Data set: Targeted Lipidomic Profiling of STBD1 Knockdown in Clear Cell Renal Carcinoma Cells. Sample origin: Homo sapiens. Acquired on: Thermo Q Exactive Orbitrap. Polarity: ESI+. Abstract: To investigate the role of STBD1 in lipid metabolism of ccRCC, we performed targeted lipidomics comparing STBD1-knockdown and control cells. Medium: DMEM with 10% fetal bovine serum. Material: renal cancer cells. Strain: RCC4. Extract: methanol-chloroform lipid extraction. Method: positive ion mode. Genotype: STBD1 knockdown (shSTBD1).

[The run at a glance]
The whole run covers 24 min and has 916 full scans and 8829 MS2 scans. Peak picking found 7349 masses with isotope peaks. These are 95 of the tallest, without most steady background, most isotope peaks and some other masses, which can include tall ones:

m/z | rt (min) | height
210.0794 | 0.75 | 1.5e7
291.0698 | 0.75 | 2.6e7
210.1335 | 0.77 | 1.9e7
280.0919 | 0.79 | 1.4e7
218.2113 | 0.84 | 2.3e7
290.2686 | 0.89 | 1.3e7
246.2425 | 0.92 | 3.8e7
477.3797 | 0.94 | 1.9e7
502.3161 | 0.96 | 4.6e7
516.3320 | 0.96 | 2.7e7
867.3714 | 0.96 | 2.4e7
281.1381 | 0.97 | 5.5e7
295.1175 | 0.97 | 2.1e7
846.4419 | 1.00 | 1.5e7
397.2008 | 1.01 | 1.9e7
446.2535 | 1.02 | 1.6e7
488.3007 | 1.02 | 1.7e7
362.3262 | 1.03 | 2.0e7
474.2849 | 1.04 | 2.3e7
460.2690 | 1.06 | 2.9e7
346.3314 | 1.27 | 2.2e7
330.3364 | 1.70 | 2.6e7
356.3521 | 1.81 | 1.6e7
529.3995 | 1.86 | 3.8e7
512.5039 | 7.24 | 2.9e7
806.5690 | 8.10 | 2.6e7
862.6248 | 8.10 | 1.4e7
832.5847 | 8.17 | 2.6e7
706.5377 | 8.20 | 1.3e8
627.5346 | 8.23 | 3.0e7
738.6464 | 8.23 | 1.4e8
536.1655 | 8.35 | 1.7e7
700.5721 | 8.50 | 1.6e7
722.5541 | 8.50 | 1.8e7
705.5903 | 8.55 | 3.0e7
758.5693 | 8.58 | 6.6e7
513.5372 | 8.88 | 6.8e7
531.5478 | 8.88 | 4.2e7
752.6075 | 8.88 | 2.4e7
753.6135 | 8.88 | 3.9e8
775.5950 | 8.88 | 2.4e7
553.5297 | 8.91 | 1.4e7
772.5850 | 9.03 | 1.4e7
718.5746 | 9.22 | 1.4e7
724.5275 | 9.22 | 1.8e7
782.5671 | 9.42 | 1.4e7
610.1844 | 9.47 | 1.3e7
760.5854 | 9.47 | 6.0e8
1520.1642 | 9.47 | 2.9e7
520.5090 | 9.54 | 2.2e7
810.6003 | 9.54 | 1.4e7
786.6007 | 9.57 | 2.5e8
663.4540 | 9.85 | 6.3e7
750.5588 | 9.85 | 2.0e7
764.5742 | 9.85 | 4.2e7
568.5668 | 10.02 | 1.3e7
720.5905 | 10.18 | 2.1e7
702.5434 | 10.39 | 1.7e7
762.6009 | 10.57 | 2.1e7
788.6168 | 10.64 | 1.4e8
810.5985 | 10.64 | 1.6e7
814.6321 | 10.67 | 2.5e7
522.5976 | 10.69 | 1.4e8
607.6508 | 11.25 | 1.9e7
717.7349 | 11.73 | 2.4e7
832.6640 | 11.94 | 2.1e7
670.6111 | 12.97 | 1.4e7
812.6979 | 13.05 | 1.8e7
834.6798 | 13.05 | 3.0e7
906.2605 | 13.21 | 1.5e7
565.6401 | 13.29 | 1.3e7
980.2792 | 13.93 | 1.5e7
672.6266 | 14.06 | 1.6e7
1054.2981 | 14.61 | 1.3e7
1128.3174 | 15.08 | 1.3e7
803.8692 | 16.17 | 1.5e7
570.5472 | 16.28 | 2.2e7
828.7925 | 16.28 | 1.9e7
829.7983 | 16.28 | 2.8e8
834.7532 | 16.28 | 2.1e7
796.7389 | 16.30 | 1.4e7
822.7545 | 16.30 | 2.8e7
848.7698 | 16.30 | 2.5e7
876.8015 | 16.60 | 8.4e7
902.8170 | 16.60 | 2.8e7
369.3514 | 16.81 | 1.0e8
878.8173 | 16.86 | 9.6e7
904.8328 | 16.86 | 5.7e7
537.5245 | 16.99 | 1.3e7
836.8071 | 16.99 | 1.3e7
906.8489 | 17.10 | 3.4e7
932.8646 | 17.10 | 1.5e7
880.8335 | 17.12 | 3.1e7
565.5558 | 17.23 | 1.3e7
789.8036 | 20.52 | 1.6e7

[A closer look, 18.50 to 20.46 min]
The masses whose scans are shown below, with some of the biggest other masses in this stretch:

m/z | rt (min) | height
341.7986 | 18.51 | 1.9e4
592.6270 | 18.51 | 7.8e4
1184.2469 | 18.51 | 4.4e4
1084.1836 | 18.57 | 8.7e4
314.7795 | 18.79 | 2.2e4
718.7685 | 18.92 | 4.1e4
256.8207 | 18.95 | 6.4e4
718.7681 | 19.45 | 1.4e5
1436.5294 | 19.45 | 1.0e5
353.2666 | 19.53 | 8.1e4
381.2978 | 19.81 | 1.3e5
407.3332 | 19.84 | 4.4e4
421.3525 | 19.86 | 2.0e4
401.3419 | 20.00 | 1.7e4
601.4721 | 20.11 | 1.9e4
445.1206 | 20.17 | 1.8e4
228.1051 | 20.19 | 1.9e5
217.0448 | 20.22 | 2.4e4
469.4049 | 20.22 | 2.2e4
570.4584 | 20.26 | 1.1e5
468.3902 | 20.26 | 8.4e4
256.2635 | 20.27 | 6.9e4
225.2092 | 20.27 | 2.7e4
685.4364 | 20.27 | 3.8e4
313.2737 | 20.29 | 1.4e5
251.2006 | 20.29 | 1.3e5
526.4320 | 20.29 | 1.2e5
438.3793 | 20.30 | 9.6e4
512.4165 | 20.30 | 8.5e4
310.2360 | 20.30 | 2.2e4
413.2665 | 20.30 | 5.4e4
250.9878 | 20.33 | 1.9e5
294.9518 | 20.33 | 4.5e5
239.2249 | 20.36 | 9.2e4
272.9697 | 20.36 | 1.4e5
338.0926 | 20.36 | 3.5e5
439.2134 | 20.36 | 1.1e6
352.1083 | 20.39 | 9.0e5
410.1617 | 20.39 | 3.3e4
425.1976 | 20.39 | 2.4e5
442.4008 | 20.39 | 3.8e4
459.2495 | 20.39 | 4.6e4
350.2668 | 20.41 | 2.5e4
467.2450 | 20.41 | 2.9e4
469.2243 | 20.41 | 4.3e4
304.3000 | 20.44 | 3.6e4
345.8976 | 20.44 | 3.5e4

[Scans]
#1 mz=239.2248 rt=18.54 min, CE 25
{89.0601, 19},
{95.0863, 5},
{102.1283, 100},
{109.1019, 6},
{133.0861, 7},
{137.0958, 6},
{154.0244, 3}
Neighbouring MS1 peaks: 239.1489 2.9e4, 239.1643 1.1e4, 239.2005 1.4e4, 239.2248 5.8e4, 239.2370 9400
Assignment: Low-mass fragments fit 102.1283 C6H16N+. Formula: undetermined. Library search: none. The spectrum may be mixed.

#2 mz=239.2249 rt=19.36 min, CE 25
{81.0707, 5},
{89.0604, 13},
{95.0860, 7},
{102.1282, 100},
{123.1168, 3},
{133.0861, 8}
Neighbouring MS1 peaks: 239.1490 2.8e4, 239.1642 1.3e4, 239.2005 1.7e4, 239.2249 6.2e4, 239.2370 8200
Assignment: Low-mass fragments fit 102.1282 C6H16N+. Formula: undetermined. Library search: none. The spectrum may be mixed.

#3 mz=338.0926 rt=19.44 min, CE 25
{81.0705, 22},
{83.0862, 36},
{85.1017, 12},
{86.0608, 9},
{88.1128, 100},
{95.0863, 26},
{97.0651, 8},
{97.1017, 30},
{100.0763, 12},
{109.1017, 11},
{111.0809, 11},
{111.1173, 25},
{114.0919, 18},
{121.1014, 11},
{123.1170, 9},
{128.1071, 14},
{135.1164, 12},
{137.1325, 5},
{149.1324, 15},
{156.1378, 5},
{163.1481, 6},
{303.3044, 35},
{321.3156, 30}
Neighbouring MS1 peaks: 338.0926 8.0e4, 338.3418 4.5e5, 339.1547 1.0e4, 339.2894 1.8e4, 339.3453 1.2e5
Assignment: Low-mass fragments fit 128.1071 C7H14NO+, 123.1170 C9H15+, 121.1014 C9H13+, 114.0919 C6H12NO+, 111.1173 C8H15+, 111.0809 C7H11O+, 109.1017 C8H13+, 100.0763 C5H10NO+, 97.1017 C7H13+, 97.0651 C6H9O+, 95.0863 C7H11+, 88.1128 C5H14N+, 86.0608 C4H8NO+, 85.1017 C6H13+, 83.0862 C6H11+, 81.0705 C6H9+. Formula: undetermined. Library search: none. The spectrum may be mixed.

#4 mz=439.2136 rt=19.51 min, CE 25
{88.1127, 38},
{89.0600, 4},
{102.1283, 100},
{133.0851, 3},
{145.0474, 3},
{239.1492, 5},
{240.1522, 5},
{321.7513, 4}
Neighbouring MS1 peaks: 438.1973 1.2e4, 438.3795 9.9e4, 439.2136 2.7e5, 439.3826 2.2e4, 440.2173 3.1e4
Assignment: Low-mass fragments fit 102.1283 C6H16N+, 88.1127 C5H14N+. Formula: undetermined. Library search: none.

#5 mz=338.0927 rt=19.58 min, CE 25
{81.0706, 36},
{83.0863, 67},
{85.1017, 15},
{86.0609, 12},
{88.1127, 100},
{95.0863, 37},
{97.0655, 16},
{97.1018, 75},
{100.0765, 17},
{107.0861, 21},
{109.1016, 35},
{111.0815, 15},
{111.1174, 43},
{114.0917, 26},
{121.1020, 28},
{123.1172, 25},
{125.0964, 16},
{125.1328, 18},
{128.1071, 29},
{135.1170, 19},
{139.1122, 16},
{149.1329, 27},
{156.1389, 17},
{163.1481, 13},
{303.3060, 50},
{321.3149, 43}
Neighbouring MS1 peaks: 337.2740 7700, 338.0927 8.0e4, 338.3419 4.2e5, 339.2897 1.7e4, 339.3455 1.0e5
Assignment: Low-mass fragments fit 156.1389 C9H18NO+, 139.1122 C9H15O+, 135.1170 C10H15+, 128.1071 C7H14NO+, 125.1328 C9H17+, 125.0964 C8H13O+, 123.1172 C9H15+, 121.1020 C9H13+, 114.0917 C6H12NO+, 111.1174 C8H15+, 111.0815 C7H11O+, 109.1016 C8H13+, 107.0861 C8H11+, 100.0765 C5H10NO+, 97.1018 C7H13+, 97.0655 C6H9O+, 95.0863 C7H11+, 88.1127 C5H14N+, 86.0609 C4H8NO+, 85.1017 C6H13+, 83.0863 C6H11+, 81.0706 C6H9+. Formula: undetermined. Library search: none. The spectrum may be mixed.

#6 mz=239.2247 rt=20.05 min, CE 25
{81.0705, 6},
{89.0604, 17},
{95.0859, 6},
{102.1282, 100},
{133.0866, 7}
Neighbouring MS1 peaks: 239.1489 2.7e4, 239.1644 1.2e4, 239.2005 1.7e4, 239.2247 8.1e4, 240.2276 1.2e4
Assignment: Low-mass fragments fit 102.1282 C6H16N+. Formula: undetermined. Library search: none.

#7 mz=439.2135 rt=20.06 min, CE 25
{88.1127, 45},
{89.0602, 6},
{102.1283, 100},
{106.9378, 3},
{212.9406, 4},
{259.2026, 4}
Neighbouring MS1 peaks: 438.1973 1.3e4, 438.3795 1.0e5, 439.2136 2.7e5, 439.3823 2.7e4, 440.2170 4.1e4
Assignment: Low-mass fragments fit 102.1283 C6H16N+, 89.0602 C4H9O2+, 88.1127 C5H14N+. Formula: undetermined. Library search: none.

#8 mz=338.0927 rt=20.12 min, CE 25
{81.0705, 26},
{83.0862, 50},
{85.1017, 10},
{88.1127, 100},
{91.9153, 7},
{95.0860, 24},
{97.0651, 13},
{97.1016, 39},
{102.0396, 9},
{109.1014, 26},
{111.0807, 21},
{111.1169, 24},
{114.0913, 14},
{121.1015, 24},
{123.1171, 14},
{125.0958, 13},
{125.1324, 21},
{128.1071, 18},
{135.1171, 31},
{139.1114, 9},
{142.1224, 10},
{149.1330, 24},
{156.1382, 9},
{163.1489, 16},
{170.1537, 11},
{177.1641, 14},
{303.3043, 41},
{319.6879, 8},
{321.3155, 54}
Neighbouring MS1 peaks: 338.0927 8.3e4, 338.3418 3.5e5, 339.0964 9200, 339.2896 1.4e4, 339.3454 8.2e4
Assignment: Low-mass fragments fit 135.1171 C10H15+, 128.1071 C7H14NO+, 123.1171 C9H15+, 121.1015 C9H13+, 111.1169 C8H15+, 111.0807 C7H11O+, 109.1014 C8H13+, 97.1016 C7H13+, 97.0651 C6H9O+, 95.0860 C7H11+, 88.1127 C5H14N+, 85.1017 C6H13+, 83.0862 C6H11+, 81.0705 C6H9+. Formula: undetermined. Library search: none. The spectrum may be mixed.

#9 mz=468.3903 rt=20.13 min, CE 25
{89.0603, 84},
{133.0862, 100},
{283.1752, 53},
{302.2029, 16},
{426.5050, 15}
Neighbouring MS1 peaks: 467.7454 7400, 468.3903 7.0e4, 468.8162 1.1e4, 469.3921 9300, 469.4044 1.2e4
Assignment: Best ion formula, uncertain: C24H54NO7+.
Structure candidates for C24H50O7 [M+NH4]+, most likely first:
- Hexaethylene glycol monododecyl ether, CCCCCCCCCCCCOCCOCCOCCOCCOCCOCCO 0.27
- none of these 0.73

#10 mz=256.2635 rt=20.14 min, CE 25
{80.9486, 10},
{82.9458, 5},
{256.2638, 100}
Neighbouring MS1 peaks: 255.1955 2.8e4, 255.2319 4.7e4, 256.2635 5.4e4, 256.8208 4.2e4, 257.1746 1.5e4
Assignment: Ion formula C16H34NO+; adduct and structure open. This scan alone may not settle the call.

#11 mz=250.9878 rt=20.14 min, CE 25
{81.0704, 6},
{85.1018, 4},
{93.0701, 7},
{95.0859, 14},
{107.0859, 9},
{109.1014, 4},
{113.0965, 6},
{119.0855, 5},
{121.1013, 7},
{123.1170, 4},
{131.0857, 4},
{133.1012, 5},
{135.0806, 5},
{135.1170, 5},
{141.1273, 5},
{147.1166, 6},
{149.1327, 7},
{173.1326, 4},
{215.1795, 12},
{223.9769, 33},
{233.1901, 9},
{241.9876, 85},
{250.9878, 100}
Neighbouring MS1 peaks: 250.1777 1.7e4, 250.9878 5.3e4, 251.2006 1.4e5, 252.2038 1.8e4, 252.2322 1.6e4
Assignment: Mass differences fit HCN to 223.9769. Formula: undetermined. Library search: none. The spectrum may be mixed.

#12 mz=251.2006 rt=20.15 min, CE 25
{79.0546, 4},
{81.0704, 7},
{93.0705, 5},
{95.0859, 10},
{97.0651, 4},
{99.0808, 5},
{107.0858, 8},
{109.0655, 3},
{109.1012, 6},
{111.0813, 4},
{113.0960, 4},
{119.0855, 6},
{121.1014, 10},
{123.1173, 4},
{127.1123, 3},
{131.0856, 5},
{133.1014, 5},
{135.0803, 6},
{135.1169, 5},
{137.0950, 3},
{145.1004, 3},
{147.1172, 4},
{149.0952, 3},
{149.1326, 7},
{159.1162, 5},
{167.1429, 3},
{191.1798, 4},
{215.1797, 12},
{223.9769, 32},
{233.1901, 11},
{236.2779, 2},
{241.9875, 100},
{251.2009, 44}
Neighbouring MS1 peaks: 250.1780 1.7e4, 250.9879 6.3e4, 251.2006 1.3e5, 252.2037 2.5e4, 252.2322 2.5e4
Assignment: Ion formula C16H27O2+; adduct and structure open.

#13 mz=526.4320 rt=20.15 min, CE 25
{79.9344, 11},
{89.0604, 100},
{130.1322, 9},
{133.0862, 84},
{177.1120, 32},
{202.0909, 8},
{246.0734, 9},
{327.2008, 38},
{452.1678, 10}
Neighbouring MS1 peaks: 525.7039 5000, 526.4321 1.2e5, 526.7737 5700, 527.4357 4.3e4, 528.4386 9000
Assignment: Best ion formula, uncertain: C27H60NO8+. The call may need more than this one scan.
Structure candidates for C27H56O8 [M+NH4]+, most likely first:
- CCCCCCCCCCCCCOCCOCCOCCOCCOCCOCCOCCO 0.11
- CC(C)CCCCCCCCCCOCCOCCOCCOCCOCCOCCOCCO 0.09
- none of these 0.80

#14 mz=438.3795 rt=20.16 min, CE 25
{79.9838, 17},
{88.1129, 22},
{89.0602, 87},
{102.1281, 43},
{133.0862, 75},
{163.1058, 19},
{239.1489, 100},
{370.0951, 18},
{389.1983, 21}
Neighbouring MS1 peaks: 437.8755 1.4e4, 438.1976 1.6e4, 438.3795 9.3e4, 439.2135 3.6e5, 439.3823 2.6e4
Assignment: Best ion formula, uncertain: C23H52NO6+. Class: Organooxygen compounds.

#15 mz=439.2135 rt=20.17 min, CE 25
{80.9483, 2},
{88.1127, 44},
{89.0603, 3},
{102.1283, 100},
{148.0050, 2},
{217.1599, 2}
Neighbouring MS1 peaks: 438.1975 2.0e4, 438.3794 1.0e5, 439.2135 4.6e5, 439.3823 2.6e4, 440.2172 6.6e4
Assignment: Low-mass fragments fit 102.1283 C6H16N+, 88.1127 C5H14N+. Ranked ion formulas (unconfirmed): C27H27N4O2+ 0.13. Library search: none.

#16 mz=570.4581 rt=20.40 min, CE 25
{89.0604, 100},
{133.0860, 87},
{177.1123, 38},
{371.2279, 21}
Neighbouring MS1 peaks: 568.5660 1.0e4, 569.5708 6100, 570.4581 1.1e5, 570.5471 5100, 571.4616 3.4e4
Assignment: Ion C29H64NO9+, likely [M+NH4]+ of C29H60O9; structure open. Class: Organooxygen compounds.
Assigned peaks:
- 89.0604: C4H9O2+
- 133.0860: C6H13O3+
- 177.1123: C8H17O4+
Structure candidates for C29H60O9 [M+NH4]+, most likely first:
- CCCCCCCCCCCC(C)OCCOCCOCCOCCOCCOCCOCCOCCO 0.26
- CCCCCCCCCCCCCOCCOCCOCCOCCOCCOCCOCCOCCO 0.14
- CCCCCCCCCCC(CC)OCCOCCOCCOCCOCCOCCOCCOCCO (in silico) 0.04
- CCCCCCC(CCCCCC)OCCOCCOCCOCCOCCOCCOCCOCCO (in silico) 0.03
- none of these 0.53

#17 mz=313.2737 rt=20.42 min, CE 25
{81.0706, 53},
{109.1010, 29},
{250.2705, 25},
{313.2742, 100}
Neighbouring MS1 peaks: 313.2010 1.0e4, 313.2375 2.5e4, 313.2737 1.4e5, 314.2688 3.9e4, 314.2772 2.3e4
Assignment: Ion formula C19H37O3+; adduct and structure open.
Assigned peaks:
- 81.0706: C6H9+
- 109.1010: C8H13+
- 313.2742: C19H37O3+ precursor
Structure candidates for C19H36O3 [M+H]+, most likely first:
- Methyl-11-Ketostearat, CCCCCCCC(=O)CCCCCCCCCC(=O)OC 0.07
- Methyl 13-oxostearate, CCCCCC(=O)CCCCCCCCCCCC(=O)OC 0.04
- none of these 0.89

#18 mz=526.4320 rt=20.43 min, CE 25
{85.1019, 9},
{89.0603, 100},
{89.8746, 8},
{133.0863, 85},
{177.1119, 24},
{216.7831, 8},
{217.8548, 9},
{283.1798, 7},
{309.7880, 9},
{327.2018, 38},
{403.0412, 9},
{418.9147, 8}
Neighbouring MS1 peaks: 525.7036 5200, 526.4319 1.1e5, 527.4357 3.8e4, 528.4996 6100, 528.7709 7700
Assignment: Ion C27H60NO8+, likely [M+NH4]+ of C27H56O8; structure open.
Assigned peaks:
- 85.1019: C6H13+
Structure candidates for C27H56O8 [M+NH4]+, most likely first:
- CCCCCCCCCCCCCOCCOCCOCCOCCOCCOCCOCCO 0.19
- CCCCCCCCCCCC(C)OCCOCCOCCOCCOCCOCCOCCO (in silico) 0.10
- none of these 0.71

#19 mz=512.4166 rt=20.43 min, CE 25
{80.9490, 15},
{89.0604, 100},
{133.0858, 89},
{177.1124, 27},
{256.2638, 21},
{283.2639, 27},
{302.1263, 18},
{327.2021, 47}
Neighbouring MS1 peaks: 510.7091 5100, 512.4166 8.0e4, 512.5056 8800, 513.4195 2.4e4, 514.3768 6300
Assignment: Ion formula C26H58NO8+; adduct and structure open.
Assigned peaks:
- 89.0604: C4H9O2+
- 133.0858: C6H13O3+
- 177.1124: C8H17O4+
- 256.2638: C16H34NO+
- 327.2021: C14H31O8+ (loss of C12H27N)

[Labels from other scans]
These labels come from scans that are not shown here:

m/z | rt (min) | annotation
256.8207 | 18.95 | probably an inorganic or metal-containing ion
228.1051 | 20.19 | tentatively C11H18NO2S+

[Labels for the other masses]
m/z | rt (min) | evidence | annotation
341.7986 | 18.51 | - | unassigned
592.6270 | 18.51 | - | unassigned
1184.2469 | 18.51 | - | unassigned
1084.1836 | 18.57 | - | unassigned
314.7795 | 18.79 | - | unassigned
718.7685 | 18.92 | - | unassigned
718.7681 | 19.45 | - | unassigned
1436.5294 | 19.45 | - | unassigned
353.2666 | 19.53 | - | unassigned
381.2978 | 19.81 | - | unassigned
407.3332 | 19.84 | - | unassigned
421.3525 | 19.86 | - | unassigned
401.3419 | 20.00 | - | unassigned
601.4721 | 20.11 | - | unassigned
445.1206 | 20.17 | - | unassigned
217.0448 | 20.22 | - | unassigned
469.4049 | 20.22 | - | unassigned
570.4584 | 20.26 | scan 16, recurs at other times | probably C29H60O9 [M+NH4]+ (perhaps background, or a peak's tail)
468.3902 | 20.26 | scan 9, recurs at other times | tentatively C24H54NO7+ (perhaps background, or a peak's tail)
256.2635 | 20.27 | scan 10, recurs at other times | probably C16H34NO+ (perhaps background, or a peak's tail)
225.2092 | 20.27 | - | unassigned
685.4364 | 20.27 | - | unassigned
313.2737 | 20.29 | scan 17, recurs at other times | C19H37O3+ (perhaps background, or a peak's tail)
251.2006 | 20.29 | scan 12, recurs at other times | probably C16H27O2+ (perhaps background, or a peak's tail)
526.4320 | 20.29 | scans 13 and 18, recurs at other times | probably C27H56O8 [M+NH4]+ (perhaps background, or a peak's tail)
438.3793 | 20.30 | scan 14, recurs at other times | tentatively C23H52NO6+ (perhaps background, or a peak's tail)
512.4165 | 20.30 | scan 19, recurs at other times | C26H58NO8+ (perhaps background, or a peak's tail)
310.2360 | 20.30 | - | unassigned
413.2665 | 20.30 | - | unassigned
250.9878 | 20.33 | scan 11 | unassigned
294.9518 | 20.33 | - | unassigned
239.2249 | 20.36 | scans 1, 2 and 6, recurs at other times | unassigned (perhaps background, or a peak's tail)
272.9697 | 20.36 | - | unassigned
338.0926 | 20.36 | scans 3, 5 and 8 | unassigned
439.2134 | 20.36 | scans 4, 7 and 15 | unassigned
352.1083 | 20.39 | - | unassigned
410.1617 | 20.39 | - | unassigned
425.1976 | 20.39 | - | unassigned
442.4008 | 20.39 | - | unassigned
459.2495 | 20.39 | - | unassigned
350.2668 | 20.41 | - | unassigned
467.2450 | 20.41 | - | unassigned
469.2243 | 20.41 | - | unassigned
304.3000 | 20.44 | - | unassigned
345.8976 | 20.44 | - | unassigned